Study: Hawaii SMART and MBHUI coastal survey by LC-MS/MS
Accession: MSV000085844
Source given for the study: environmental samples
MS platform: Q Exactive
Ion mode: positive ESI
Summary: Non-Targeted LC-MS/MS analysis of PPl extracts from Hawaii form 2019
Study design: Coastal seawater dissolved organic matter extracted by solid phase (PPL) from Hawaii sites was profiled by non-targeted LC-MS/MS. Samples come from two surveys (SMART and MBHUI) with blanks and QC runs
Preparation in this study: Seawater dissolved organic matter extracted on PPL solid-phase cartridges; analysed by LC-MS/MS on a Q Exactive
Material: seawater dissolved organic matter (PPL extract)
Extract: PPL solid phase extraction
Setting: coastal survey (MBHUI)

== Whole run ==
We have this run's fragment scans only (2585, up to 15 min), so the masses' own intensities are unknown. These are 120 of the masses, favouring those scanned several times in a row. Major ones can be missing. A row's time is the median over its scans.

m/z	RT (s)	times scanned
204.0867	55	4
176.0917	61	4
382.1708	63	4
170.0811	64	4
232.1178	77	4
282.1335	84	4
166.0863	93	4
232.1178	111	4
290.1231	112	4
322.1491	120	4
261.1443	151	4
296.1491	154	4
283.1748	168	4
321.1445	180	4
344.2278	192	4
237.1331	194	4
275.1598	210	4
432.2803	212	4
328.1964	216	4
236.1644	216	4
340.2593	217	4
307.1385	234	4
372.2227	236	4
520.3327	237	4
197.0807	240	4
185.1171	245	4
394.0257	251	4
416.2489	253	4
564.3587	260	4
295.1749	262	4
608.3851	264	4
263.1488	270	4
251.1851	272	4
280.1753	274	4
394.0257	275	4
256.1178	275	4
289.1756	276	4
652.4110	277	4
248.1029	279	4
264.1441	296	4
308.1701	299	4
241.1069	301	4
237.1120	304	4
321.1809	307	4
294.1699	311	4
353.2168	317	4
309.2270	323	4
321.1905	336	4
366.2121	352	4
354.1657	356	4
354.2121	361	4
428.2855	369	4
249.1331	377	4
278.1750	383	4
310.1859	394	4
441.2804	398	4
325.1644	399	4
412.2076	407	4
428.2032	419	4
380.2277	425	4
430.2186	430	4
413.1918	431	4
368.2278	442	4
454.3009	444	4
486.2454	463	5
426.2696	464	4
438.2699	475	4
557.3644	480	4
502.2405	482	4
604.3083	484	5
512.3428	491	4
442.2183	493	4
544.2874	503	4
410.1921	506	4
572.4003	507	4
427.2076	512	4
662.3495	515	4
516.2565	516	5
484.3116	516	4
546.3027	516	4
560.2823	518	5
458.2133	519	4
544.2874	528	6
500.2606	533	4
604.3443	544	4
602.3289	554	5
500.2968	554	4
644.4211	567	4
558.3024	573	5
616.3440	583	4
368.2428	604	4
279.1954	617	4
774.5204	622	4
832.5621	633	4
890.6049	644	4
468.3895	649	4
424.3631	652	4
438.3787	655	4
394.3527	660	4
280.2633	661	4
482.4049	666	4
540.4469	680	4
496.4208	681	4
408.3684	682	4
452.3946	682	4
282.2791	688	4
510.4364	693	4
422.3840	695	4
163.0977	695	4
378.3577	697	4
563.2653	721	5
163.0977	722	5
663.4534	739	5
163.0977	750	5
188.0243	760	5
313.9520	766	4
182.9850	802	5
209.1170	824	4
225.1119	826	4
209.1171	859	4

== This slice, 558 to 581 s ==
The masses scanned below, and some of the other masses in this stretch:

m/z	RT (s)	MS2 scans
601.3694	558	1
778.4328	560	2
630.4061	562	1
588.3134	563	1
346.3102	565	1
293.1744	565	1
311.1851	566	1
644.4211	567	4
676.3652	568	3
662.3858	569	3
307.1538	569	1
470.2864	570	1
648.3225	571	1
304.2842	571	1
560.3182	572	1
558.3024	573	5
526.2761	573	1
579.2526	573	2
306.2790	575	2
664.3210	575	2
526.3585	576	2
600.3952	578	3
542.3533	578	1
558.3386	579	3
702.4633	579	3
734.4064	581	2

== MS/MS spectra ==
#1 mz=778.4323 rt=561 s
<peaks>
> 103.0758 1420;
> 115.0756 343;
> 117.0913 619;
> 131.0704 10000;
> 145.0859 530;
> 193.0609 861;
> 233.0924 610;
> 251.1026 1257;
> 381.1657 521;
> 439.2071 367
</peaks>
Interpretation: Low-mass fragments fit 145.0859 C7H13O3+, 131.0704 C6H11O3+, 117.0913 C6H13O2+, 103.0758 C5H11O2+. Formula: undetermined. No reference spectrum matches.

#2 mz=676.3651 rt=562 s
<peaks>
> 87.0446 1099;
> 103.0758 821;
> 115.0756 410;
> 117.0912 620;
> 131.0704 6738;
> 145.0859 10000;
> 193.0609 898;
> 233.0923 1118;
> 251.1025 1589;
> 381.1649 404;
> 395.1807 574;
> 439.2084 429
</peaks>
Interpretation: Low-mass fragments fit 145.0859 C7H13O3+, 131.0704 C6H11O3+, 117.0912 C6H13O2+, 103.0758 C5H11O2+, 87.0446 C4H7O2+. Formula: undetermined. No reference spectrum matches.

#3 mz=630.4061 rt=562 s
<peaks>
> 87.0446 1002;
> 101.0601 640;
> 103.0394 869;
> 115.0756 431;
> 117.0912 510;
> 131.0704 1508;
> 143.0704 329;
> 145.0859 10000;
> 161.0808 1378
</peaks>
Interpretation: Likely formula C29H56O13 ([M+NH4]+, ion C29H60NO13+). Estimated probability 0.89.
Assigned peaks: 87.0446 C4H7O2+ | 101.0601 C5H9O2+ | 103.0394 C4H7O3+ | 115.0756 C6H11O2+ | 117.0912 C6H13O2+ | 131.0704 C6H11O3+ | 145.0859 C7H13O3+ | 161.0808 C7H13O4+

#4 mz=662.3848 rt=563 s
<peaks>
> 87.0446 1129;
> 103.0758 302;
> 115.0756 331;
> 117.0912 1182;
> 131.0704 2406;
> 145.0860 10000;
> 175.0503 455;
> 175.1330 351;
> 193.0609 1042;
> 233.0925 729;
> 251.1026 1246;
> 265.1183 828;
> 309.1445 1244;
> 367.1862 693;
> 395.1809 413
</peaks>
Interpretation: Low-mass fragments fit 145.0860 C7H13O3+, 131.0704 C6H11O3+, 117.0912 C6H13O2+, 87.0446 C4H7O2+. Formula: undetermined. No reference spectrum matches.

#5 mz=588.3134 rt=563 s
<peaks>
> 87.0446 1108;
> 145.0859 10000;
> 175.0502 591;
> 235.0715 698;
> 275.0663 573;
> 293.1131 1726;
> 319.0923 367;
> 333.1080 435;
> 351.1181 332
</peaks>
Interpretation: Low-mass fragments fit 145.0859 C7H13O3+, 87.0446 C4H7O2+. Formula: undetermined. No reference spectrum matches.

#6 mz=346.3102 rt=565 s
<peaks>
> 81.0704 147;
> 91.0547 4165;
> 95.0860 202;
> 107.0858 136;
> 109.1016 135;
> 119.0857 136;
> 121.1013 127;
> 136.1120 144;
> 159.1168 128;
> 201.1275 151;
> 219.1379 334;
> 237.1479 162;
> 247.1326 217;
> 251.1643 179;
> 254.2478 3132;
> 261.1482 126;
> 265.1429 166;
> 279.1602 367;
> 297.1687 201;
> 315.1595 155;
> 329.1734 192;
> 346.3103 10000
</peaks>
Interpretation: Likely formula C23H40NO ([M]+, ion C23H40NO+). Estimated probability 0.83. Likely class: Benzene and substituted derivatives.
Assigned peaks: 91.0547 C7H7+ | 95.0860 C7H11+ | 254.2478 C16H32NO+ loss of C7H8 | 346.3103 C23H40NO+ precursor
Chance of each structure for C23H40NO [M]+: CC(=O)CCCCCCCCCCCC[N+](C)(C)Cc1ccccc1: 0.06 | CCCCCCCCCCCC(=O)CC[N+](C)(C)Cc1ccccc1 (in silico): 0.04 | CCCCCCCCC(=O)CCCCC[N+](C)(C)Cc1ccccc1 (in silico): 0.03 | other: 0.87

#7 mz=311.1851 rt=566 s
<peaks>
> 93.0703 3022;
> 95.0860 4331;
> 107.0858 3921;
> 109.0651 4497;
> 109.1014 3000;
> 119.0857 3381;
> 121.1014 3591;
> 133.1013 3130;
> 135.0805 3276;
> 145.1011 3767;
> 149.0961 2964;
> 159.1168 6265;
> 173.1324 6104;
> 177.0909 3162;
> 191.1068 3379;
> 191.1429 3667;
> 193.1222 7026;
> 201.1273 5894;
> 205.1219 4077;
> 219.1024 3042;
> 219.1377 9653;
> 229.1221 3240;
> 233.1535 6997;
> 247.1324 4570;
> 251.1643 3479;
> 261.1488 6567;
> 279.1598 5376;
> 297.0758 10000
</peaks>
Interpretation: Likely formula C17H26O5 ([M+H]+, ion C17H27O5+). Estimated probability 0.87.
Assigned peaks: 93.0703 C7H9+ | 95.0860 C7H11+ | 107.0858 C8H11+ | 109.0651 C7H9O+ | 109.1014 C8H13+ | 119.0857 C9H11+ loss of C8H16O5 | 121.1014 C9H13+ loss of C8H14O5 | 133.1013 C10H13+ loss of C7H14O5 | 135.0805 C9H11O+ loss of C8H16O4 | 145.1011 C11H13+ loss of C6H14O5 | 149.0961 C10H13O+ loss of C7H14O4 | 159.1168 C12H15+ loss of C5H12O5 | 173.1324 C13H17+ loss of C4H10O5 | 177.0909 C11H13O2+ loss of C6H14O3 | 191.1068 C12H15O2+ loss of C5H12O3 | 191.1429 C13H19O+ loss of C4H8O4 | 193.1222 C12H17O2+ loss of C5H10O3 | 201.1273 C14H17O+ | 219.1377 C14H19O2+ loss of C3H8O3 | 229.1221 C15H17O2+ | 233.1535 C15H21O2+ loss of C2H6O3 | 251.1643 C15H23O3+ loss of C2H4O2 | 261.1488 C16H21O3+ | 279.1598 C16H23O4+ loss of CH4O

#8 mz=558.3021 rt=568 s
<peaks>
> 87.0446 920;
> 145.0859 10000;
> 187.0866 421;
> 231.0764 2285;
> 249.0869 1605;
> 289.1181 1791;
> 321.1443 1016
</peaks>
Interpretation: Low-mass fragments fit 145.0859 C7H13O3+, 87.0446 C4H7O2+. Formula: undetermined. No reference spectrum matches.

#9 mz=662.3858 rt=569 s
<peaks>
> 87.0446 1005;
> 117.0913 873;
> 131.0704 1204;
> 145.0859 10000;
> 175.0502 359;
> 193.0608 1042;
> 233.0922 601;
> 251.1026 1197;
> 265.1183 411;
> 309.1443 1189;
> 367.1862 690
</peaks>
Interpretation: Low-mass fragments fit 145.0859 C7H13O3+, 131.0704 C6H11O3+, 117.0913 C6H13O2+, 87.0446 C4H7O2+. Formula: undetermined. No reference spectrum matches.

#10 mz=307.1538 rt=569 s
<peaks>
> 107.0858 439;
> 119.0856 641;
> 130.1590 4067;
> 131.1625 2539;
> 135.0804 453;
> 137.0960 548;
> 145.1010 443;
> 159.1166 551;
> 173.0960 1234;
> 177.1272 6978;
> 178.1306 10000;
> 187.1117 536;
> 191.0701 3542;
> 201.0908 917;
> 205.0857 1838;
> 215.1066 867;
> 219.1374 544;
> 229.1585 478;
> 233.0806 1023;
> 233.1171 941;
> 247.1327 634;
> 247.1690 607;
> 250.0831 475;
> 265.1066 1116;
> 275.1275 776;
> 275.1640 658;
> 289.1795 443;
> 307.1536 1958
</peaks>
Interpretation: Likely formula C17H22O5 ([M+H]+, ion C17H23O5+).

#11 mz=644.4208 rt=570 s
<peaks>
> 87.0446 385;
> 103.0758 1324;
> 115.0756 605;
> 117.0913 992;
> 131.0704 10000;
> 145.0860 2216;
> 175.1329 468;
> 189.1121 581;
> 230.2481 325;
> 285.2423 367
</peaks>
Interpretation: Likely formula C30H58O13 ([M+NH4]+, ion C30H62NO13+). Estimated probability 0.96. Likely class: Carboxylic acids and derivatives.
Assigned peaks: 103.0758 C5H11O2+ | 115.0756 C6H11O2+ | 117.0913 C6H13O2+ | 131.0704 C6H11O3+ | 145.0860 C7H13O3+ | 175.1329 C9H19O3+ | 189.1121 C9H17O4+

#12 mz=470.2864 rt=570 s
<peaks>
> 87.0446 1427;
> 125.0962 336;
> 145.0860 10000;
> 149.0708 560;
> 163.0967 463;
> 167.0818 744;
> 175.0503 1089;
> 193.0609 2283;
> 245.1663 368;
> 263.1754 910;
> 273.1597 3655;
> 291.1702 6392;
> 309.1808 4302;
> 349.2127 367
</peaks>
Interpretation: Low-mass fragments fit 167.0818 C8H11N2O2+, 145.0860 C7H13O3+, 87.0446 C4H7O2+. Formula: undetermined. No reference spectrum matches.

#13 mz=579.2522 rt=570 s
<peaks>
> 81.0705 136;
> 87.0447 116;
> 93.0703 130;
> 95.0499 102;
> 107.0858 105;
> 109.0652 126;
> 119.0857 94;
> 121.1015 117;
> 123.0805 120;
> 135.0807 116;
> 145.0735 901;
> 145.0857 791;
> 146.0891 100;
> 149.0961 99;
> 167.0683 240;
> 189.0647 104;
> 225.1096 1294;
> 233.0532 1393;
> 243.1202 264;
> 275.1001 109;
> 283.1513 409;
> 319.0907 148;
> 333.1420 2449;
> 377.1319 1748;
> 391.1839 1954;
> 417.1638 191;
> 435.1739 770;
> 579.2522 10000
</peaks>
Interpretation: Low-mass fragments fit 109.0652 C7H9O+, 93.0703 C7H9+, 81.0705 C6H9+. Formula: undetermined. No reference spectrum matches.

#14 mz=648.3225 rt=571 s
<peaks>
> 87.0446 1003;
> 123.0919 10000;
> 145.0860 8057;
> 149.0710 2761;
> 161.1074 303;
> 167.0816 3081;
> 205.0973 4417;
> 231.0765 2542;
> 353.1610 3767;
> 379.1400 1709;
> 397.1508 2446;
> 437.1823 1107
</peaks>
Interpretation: Low-mass fragments fit 167.0816 C8H11N2O2+, 149.0710 C8H9N2O+, 145.0860 C7H13O3+, 123.0919 C7H11N2+, 87.0446 C4H7O2+. Formula: undetermined. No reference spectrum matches.

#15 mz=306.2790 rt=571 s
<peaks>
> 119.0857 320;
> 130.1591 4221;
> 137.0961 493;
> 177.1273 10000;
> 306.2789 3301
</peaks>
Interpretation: Likely formula C20H35NO ([M+H]+, ion C20H36NO+). Estimated probability 0.78. Likely class: Benzene and substituted derivatives.
Assigned peaks: 130.1591 C8H20N+ loss of C12H16O | 137.0961 C9H13O+ loss of C11H23N | 177.1273 C12H17O+ loss of C8H19N | 306.2789 C20H36NO+ precursor
Chance of each structure for C20H35NO [M+H]+: 2-tert-butyl-6-[(dibutylamino)methyl]-4-methylphenol, CCCCN(CCCC)Cc1cc(C)cc(C(C)(C)C)c1O: 0.34 | 2-tert-butyl-4-[(dibutylamino)methyl]-6-methylphenol, CCCCN(CCCC)Cc1cc(C)c(O)c(C(C)(C)C)c1: 0.04 | other: 0.62

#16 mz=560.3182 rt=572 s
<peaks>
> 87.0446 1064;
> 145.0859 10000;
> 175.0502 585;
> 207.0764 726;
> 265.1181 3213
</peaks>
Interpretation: Low-mass fragments fit 145.0859 C7H13O3+, 87.0446 C4H7O2+. Formula: undetermined. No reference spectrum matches.

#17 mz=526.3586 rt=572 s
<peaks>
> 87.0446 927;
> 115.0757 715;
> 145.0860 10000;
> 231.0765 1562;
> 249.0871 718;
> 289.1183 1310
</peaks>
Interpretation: Likely formula C25H48O10 ([M+NH4]+, ion C25H52NO10+). Estimated probability 0.75.
Assigned peaks: 87.0446 C4H7O2+ | 115.0757 C6H11O2+ | 145.0860 C7H13O3+

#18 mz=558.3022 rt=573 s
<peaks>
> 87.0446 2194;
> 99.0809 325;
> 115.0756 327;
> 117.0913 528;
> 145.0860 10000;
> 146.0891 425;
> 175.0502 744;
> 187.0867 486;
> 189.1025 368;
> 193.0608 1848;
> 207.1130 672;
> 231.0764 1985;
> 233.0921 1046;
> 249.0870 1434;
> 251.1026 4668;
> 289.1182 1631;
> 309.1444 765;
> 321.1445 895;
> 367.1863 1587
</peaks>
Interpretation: Low-mass fragments fit 145.0860 C7H13O3+, 117.0913 C6H13O2+, 87.0446 C4H7O2+. Formula: undetermined. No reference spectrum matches.

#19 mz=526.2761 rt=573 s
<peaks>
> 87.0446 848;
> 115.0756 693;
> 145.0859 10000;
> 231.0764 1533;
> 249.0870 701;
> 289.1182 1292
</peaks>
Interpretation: Low-mass fragments fit 145.0859 C7H13O3+, 115.0756 C6H11O2+, 87.0446 C4H7O2+. Formula: undetermined. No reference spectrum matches.

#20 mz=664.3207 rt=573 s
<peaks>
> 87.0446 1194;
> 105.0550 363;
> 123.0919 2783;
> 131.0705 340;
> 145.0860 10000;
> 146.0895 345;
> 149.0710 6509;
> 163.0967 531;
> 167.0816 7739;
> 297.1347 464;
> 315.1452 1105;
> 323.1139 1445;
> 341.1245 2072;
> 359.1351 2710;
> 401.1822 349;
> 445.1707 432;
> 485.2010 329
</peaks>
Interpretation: Low-mass fragments fit 167.0816 C8H11N2O2+, 163.0967 C7H15O4+, 149.0710 C8H9N2O+, 145.0860 C7H13O3+, 123.0919 C7H11N2+, 87.0446 C4H7O2+. Formula: undetermined. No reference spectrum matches.

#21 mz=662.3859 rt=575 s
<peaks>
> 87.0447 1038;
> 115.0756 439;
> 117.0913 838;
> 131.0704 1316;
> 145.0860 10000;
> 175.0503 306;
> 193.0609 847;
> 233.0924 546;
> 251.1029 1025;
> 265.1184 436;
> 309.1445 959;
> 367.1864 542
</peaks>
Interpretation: Low-mass fragments fit 145.0860 C7H13O3+, 131.0704 C6H11O3+, 117.0913 C6H13O2+, 87.0447 C4H7O2+. Formula: undetermined. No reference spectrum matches.

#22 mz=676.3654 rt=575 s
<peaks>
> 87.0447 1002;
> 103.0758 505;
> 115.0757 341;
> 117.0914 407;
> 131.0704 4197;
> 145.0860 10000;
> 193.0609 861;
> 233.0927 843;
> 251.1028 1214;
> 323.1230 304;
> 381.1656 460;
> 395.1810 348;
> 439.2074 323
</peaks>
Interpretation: Low-mass fragments fit 145.0860 C7H13O3+, 131.0704 C6H11O3+, 103.0758 C5H11O2+, 87.0447 C4H7O2+. Formula: undetermined. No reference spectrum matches.

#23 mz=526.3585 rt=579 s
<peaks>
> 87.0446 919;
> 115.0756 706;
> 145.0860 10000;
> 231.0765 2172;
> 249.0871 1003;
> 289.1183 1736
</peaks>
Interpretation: Likely formula C25H48O10 ([M+NH4]+, ion C25H52NO10+). Estimated probability 0.74.
Assigned peaks: 87.0446 C4H7O2+ | 115.0756 C6H11O2+ | 145.0860 C7H13O3+

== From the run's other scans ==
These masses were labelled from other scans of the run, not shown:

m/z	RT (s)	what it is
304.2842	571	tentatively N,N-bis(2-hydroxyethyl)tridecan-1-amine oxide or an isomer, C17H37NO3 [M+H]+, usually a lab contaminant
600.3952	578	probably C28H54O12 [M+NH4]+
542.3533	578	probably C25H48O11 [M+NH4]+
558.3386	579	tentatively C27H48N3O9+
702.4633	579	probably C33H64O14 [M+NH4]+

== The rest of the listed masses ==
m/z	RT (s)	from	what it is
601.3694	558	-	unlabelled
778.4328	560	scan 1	unlabelled
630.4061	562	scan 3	probably C29H56O13 [M+NH4]+
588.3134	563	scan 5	unlabelled
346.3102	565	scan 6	probably C23H40NO [M]+
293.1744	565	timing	probably [M+H-H2O]+ of the molecule that gives 311.1851 (C17H26O5)
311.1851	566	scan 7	probably C17H26O5 [M+H]+
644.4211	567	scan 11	probably C30H58O13 [M+NH4]+
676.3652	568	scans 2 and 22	unlabelled
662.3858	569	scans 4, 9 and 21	unlabelled
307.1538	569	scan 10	probably C17H22O5 [M+H]+
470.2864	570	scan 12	unlabelled
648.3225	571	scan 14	unlabelled
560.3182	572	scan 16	unlabelled
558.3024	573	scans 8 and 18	unlabelled
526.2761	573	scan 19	unlabelled
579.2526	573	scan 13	unlabelled
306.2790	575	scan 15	probably C20H35NO [M+H]+
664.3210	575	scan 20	unlabelled
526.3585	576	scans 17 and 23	probably C25H48O10 [M+NH4]+
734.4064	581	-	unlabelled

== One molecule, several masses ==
- At 566 s, 2 masses probably come from one molecule, C17H26O5: 311.1851 [M+H]+ and 293.1744 [M+H-H2O]+.